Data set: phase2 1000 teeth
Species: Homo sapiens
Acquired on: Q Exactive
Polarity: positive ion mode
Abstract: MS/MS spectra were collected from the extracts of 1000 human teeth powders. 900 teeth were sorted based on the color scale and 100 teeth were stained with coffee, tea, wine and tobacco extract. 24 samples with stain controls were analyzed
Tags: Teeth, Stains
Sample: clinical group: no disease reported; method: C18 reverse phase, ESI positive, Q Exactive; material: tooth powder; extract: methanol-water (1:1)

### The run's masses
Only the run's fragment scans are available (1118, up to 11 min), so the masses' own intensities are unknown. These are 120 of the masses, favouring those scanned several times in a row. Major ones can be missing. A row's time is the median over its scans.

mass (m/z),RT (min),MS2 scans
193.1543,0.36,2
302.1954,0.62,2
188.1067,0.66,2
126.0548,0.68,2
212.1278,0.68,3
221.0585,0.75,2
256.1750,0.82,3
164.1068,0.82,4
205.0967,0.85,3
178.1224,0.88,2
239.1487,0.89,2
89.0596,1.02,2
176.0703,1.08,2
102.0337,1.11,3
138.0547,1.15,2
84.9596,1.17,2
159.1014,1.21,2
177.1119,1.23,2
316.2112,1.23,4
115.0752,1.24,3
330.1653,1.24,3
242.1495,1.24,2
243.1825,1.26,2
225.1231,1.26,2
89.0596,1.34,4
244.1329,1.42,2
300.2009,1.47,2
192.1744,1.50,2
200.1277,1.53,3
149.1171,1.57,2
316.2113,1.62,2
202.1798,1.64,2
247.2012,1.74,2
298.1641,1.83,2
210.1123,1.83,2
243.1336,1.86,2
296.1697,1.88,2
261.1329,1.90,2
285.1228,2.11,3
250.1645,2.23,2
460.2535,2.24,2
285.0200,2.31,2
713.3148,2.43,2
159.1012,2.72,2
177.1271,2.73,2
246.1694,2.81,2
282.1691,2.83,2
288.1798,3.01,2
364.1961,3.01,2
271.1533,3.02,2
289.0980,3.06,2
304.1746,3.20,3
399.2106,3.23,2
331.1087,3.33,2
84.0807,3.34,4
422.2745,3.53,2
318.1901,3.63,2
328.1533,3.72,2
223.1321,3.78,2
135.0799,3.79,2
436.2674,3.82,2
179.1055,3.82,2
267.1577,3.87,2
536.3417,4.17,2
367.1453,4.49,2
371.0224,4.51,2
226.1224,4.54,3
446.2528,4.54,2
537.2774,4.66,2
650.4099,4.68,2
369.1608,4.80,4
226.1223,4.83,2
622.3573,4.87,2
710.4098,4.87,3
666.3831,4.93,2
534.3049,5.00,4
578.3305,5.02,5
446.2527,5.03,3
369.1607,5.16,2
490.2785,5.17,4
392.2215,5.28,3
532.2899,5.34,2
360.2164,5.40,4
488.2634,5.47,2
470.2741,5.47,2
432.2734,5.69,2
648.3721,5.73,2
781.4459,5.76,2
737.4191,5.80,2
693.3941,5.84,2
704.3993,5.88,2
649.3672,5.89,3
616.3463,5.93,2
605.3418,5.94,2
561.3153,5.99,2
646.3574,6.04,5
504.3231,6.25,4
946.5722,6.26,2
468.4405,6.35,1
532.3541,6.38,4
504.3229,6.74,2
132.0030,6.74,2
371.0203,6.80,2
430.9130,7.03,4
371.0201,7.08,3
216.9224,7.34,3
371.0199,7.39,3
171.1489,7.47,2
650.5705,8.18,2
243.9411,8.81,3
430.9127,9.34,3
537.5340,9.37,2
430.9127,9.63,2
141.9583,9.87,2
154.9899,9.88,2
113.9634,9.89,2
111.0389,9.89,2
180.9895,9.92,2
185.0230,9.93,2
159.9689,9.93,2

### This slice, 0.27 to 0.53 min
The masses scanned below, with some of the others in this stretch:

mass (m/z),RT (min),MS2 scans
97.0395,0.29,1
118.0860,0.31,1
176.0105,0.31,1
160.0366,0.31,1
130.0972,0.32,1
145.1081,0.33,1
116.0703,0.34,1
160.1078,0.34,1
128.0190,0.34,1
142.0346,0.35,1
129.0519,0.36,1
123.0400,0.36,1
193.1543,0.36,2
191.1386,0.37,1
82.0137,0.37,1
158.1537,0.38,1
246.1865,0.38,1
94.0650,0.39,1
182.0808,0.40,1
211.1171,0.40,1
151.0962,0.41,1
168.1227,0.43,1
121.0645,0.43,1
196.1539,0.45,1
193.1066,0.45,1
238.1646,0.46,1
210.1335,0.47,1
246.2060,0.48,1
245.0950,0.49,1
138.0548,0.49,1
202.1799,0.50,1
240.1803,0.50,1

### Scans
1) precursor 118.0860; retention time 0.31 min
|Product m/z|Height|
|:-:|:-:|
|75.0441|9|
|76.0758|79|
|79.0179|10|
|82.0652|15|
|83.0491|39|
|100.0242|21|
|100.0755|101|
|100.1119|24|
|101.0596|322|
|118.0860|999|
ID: Ion formula C5H12NO2+; adduct and structure open. (p = 1.00)

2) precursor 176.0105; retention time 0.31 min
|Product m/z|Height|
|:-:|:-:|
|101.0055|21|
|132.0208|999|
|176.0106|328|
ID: Mass differences fit CO2 to 132.0208. Best ion formula, uncertain: C7H7KNO2+. This ion alone may not settle the call. (p = 0.57)

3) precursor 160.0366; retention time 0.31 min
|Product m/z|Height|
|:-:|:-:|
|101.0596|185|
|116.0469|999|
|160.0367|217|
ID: C7H7NNaO2+; most likely C7H7NO2 as [M+Na]+. No structure assigned. (p = 0.98).
Candidates for C7H7NO2 [M+Na]+, with the chance of each:
2-Pyridylacetic acid, O=C(O)Cc1ccccn1 19%
6-methylpyridine-2-carboxylic acid, Cc1cccc(C(=O)O)n1 3%
none of these 78%

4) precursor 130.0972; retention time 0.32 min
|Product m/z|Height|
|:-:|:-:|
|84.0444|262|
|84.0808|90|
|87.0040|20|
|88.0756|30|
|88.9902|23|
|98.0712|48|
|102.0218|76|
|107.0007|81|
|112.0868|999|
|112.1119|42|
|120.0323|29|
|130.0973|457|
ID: Assigned product ions: 112.0868 C5H10N3+, 98.0712 C4H8N3+, 84.0444 C4H6NO+. Ion formula C5H12N3O+; adduct and structure open. (p = 1.00).
Candidates for C5H11N3O [M+H]+, with the chance of each:
4-guanidinobutanal, N=C(N)NCCCC=O 25%
2-hydroxypyrrolidine-1-carboximidamide, N=C(N)N1CCCC1O 9%
CN1C(N)=NCCC1O (in silico) 4%
2-(4,5-dihydro-1H-imidazol-2-ylamino)ethanol, OCCNC1=NCCN1 4%
2-(2-amino-4,5-dihydroimidazol-1-yl)ethanol, NC1=NCCN1CCO 4%
none of these 54%

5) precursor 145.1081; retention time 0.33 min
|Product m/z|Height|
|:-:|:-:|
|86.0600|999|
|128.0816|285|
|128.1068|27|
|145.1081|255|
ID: Mass differences fit NH3 to 128.0816. Fragment formulas: 128.0816 C5H10N3O+, 86.0600 C4H8NO+. [M+H]+ of C5H12N4O, probably 4-guanidinobutanamide, NC(=O)CCCN=C(N)N. (p = 0.86). Likely class: Carboxylic acids and derivatives.
Candidates for C5H12N4O [M+H]+, with the chance of each:
4-guanidinobutanamide, NC(=O)CCCN=C(N)N 86%
4-(hydrazinylmethylideneamino)butanamide, NN=CNCCCC(N)=O 4%
none of these 10%

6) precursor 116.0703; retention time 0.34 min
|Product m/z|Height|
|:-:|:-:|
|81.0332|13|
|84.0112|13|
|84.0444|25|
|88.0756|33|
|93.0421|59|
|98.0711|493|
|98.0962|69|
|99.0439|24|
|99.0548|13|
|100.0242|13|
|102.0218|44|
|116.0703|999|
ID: Assigned product ions: 88.0756 C4H10NO+, 84.0444 C4H6NO+. Ion formula C5H10NO2+; adduct and structure open.

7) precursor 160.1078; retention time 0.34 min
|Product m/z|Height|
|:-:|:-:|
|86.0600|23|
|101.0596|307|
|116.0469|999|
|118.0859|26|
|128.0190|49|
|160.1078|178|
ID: Ion formula C6H14N3O2+; adduct and structure open. This scan alone may not settle the call.

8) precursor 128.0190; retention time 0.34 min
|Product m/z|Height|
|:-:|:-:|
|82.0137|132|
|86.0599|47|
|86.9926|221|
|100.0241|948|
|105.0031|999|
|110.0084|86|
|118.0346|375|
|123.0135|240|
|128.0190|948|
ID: Likely magnesium adduct ion: MgC3H6NO3+. (p = 0.73)

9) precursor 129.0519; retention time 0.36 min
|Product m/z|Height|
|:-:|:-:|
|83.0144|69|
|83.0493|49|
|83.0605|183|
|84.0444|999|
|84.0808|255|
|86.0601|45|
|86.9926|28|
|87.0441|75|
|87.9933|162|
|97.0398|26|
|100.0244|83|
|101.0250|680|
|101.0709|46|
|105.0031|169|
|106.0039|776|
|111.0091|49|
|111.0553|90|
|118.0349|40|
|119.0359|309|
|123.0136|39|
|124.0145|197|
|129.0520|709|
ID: Small ions: 87.0441 C4H7O2+, 84.0444 C4H6NO+, 83.0605 C4H7N2+.

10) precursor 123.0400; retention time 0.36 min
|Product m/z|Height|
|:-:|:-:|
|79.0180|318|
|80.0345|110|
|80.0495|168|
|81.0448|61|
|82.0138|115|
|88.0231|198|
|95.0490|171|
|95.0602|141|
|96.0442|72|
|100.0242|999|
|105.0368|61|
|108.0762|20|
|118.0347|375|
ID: Likely magnesium adduct ion: MgC4H7N2O+. (p = 0.92)

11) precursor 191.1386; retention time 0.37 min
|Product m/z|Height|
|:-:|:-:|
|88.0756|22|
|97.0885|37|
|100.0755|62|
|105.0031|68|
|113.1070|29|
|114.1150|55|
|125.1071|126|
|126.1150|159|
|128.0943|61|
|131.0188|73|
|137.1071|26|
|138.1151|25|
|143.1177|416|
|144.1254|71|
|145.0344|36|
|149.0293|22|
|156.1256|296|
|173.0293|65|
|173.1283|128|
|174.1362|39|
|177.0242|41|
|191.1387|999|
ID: Peaks explained: 173.1283 C8H17N2O2+, 143.1177 C7H15N2O+, 137.1071 C8H13N2+, 125.1071 C7H13N2+, 113.1070 C6H13N2+, 100.0755 C5H10NO+. Best ion formula, uncertain: C8H19N2O3+. (p = 0.83).
Candidates for C8H18N2O3 [M+H]+, with the chance of each:
[O-][N+]1(CCO)CCN(CCO)CC1 (in silico) 21%
none of these 79%

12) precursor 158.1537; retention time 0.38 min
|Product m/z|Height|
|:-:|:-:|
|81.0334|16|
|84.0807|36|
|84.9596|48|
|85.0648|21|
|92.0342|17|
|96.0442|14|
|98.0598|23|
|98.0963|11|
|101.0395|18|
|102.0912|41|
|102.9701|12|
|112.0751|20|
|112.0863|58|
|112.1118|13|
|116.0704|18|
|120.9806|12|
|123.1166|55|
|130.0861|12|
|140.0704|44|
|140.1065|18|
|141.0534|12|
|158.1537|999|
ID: Mass differences fit H2O + NH3 to 123.1166, C2H6O to 112.1118, C4H8 to 102.0912. Fragments: 123.1166 C9H15+, 102.0912 C5H12NO+, 85.0648 C5H9O+, 84.0807 C5H10N+. Best ion formula, uncertain: C9H20NO+.

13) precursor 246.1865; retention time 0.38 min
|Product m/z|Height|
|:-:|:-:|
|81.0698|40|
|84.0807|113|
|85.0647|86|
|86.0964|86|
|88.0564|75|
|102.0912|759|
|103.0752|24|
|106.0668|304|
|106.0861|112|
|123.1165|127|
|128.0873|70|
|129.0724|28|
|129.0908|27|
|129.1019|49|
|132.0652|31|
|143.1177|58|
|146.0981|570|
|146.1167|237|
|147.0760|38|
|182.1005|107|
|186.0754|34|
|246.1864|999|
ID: Small ions: 123.1165 C9H15+, 102.0912 C5H12NO+, 86.0964 C5H12N+, 85.0647 C5H9O+, 84.0807 C5H10N+.

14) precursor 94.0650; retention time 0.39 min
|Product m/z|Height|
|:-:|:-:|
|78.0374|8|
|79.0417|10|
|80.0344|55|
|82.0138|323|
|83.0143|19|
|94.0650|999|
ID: Best ion formula, uncertain: C6H8N+.

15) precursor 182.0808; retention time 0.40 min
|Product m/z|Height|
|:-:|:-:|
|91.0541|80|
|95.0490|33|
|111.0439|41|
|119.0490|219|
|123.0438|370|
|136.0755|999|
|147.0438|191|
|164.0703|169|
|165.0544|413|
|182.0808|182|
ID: The precursor loses H3N (ammonia) to 165.0544, CH2O2 (formic acid (or H2O + CO)) to 136.0755. Diagnostic: 136.0755 tyrosine immonium. Level 2: Tyrosine | C9H11NO3 | [M+H]+ | c1cc(CC(N)C(=O)O)ccc1O

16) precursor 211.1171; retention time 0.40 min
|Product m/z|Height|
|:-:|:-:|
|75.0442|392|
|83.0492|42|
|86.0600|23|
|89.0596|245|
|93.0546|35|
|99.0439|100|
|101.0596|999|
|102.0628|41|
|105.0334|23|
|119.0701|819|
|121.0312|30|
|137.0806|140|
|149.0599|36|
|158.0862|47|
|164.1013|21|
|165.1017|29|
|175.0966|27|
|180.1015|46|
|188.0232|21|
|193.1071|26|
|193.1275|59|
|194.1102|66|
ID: Assigned product ions: 119.0701 C5H11O3+, 101.0596 C5H9O2+, 75.0442 C3H7O2+. C8H19O6+; most likely C8H18O6 as [M+H]+. No structure assigned. (p = 0.99).
Candidates for C8H18O6 [M+H]+, with the chance of each:
3-[2-(2,3-dihydroxypropoxy)ethoxy]propane-1,2-diol, OCC(O)COCCOCC(O)CO 10%
OCC(O)COCC(CO)(CO)CO 7%
OCC(CO)OCCOC(CO)CO (in silico) 5%
3-[2-hydroxy-3-(2-hydroxyethoxy)propoxy]propane-1,2-diol, OCCOCC(O)COCC(O)CO 5%
none of these 73%

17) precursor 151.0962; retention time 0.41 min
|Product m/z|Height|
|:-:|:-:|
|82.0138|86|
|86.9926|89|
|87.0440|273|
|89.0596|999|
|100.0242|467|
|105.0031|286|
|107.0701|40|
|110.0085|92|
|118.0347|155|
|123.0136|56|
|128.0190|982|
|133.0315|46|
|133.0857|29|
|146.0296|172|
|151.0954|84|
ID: Fragment formulas: 107.0701 C4H11O3+, 89.0596 C4H9O2+, 87.0440 C4H7O2+. [M+H]+ of C6H14O4, probably Triethylene glycol, OCCOCCOCCO. Much of the strong signal is not assigned to this ion.

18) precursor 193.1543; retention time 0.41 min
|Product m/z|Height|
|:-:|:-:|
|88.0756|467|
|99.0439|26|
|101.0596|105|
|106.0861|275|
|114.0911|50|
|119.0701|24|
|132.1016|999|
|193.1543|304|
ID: C8H21N2O3+; most likely C8H20N2O3 as [M+H]+. No structure assigned. (p = 1.00).
Candidates for C8H20N2O3 [M+H]+, with the chance of each:
2-[2-[bis(2-hydroxyethyl)amino]ethylamino]ethanol, OCCNCCN(CCO)CCO 48%
none of these 52%

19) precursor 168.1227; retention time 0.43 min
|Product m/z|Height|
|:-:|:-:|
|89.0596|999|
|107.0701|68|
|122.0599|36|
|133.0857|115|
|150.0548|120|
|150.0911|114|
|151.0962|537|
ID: Comes out with scan 17, and the two masses fit one molecule, C6H14O4, as [M+H]+ there and [M+NH4]+ here. Mass differences fit NH3 to 151.0962, H2O + NH3 to 133.0857. Assigned product ions: 151.0962 C6H15O4+, 89.0596 C4H9O2+. [M+NH4]+ of C6H14O4, probably Triethylene glycol, OCCOCCOCCO. (p = 0.81). Likely class: Organooxygen compounds.
Candidates for C6H14O4 [M+NH4]+, with the chance of each:
Triethylene glycol, OCCOCCOCCO 81%
none of these 19%

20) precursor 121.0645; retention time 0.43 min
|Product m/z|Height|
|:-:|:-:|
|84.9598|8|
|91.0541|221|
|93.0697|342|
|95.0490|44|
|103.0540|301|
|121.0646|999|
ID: Fragments: 103.0540 C8H7+, 93.0697 C7H9+. Ion formula C8H9O+; adduct and structure open. (p = 1.00)

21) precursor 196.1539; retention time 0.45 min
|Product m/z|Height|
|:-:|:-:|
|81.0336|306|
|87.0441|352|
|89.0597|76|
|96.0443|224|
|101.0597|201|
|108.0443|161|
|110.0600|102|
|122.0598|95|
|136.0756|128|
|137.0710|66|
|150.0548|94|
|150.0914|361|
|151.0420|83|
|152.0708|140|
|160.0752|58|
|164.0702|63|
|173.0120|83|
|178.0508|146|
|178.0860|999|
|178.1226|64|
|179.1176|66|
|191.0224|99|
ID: Best ion formula, uncertain: C8H22NO4+. This spectrum alone may not be enough to confirm it.

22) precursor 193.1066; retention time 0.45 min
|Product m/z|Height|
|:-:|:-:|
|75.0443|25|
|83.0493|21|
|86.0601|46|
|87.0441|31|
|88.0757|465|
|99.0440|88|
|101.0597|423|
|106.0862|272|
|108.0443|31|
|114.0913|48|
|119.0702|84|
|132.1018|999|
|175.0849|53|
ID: Ion formula C8H17O5+; adduct and structure open. This ion alone may not settle the call. Much of the strong signal is not assigned to this ion.

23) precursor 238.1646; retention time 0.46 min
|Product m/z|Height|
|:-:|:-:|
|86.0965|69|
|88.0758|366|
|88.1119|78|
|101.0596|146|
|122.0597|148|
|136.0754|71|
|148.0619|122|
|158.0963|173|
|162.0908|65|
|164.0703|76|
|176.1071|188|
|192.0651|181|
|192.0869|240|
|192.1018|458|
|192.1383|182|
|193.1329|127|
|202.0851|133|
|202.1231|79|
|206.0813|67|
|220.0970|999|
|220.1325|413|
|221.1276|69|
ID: Best ion formula, uncertain: C10H24NO5+. This spectrum alone may not be enough to confirm it.

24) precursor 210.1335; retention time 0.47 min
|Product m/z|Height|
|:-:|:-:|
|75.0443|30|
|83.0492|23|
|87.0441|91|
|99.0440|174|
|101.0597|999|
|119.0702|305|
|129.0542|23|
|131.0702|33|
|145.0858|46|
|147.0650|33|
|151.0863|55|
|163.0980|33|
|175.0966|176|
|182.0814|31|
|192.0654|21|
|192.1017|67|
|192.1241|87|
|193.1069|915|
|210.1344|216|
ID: Fragment formulas: 193.1069 C8H17O5+, 175.0966 C8H15O4+, 119.0702 C5H11O3+, 101.0597 C5H9O2+. Ion formula C8H20NO5+; adduct and structure open. (p = 0.99)

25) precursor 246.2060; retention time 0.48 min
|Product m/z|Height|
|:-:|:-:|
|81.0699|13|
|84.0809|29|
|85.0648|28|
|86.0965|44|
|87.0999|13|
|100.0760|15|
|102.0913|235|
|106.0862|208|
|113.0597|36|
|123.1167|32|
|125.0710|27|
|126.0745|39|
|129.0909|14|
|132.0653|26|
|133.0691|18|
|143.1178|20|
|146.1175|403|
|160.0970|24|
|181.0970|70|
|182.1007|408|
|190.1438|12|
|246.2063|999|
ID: Peaks explained: 146.1175 C7H16NO2+, 106.0862 C4H12NO2+, 102.0913 C5H12NO+, 86.0965 C5H12N+. Ion formula C13H28NO3+; adduct and structure open. (p = 0.98).
Candidates for C13H27NO3 [M+H]+, with the chance of each:
CC1(C)CC(O)CC(C)(C)N1CCOCCO (in silico) 20%
CC1(C)CC(OCCO)CC(C)(C)N1CCO 7%
none of these 73%

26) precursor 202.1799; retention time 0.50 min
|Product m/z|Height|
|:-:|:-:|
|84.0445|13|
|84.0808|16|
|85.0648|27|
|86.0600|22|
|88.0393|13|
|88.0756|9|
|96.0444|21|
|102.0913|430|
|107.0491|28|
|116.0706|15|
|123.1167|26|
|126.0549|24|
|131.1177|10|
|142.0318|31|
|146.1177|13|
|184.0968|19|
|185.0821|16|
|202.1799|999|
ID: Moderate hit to 4-Hydroxy-1-(2-hydroxyethyl)-2,2,6,6-tetramethylpiperidine, CC1(C)CC(O)CC(C)(C)N1CCO; C11H23NO2 as [M+H]+. The formula is firmer than the structure.

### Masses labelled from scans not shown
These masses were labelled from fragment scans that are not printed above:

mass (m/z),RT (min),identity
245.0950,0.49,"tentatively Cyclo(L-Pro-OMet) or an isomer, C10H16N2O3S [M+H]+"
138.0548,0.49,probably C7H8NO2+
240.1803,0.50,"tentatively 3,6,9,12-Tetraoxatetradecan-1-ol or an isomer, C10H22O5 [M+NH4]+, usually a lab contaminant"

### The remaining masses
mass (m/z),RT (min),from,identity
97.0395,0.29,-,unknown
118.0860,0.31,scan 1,C5H12NO2+
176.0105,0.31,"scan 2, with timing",probably [M+K]+ of the molecule that gives 160.0366 (C7H7NO2)
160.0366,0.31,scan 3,probably C7H7NO2 [M+Na]+
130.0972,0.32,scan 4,C5H12N3O+
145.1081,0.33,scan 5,"likely 4-guanidinobutanamide, C5H12N4O [M+H]+"
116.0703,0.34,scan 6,probably C5H10NO2+
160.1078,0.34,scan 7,probably C6H14N3O2+
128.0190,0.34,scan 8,probably a magnesium adduct ion
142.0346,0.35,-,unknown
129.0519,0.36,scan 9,unknown
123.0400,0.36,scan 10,probably a magnesium adduct ion
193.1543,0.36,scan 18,probably C8H20N2O3 [M+H]+
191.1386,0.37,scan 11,tentatively C8H19N2O3+
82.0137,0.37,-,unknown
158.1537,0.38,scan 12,tentatively C9H20NO+
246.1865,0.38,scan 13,unknown
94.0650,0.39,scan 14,tentatively C6H8N+
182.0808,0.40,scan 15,"putatively Tyrosine, C9H11NO3 [M+H]+"
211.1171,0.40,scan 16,probably C8H18O6 [M+H]+
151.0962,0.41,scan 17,"likely Triethylene glycol, C6H14O4 [M+H]+ (the spectrum may be mixed), usually a lab contaminant"
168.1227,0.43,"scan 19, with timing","probably [M+NH4]+ of the molecule that gives 151.0962 (likely Triethylene glycol), usually a lab contaminant"
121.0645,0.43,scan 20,C8H9O+
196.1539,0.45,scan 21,tentatively C8H22NO4+
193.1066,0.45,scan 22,probably C8H17O5+ (the spectrum may be mixed)
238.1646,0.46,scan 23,tentatively C10H24NO5+
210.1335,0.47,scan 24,C8H20NO5+
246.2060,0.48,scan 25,C13H28NO3+
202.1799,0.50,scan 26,"tentatively 4-Hydroxy-1-(2-hydroxyethyl)-2,2,6,6-tetramethylpiperidine or an isomer, C11H23NO2 [M+H]+, usually a lab contaminant"

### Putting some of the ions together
- At 0.31 min, 2 masses probably come from one molecule, C7H7NO2: 160.0366 [M+Na]+ and 176.0105 [M+K]+.
- At 0.41 min, 2 masses probably come from one molecule, likely Triethylene glycol (C6H14O4), usually a lab contaminant: 151.0962 [M+H]+ and 168.1227 [M+NH4]+.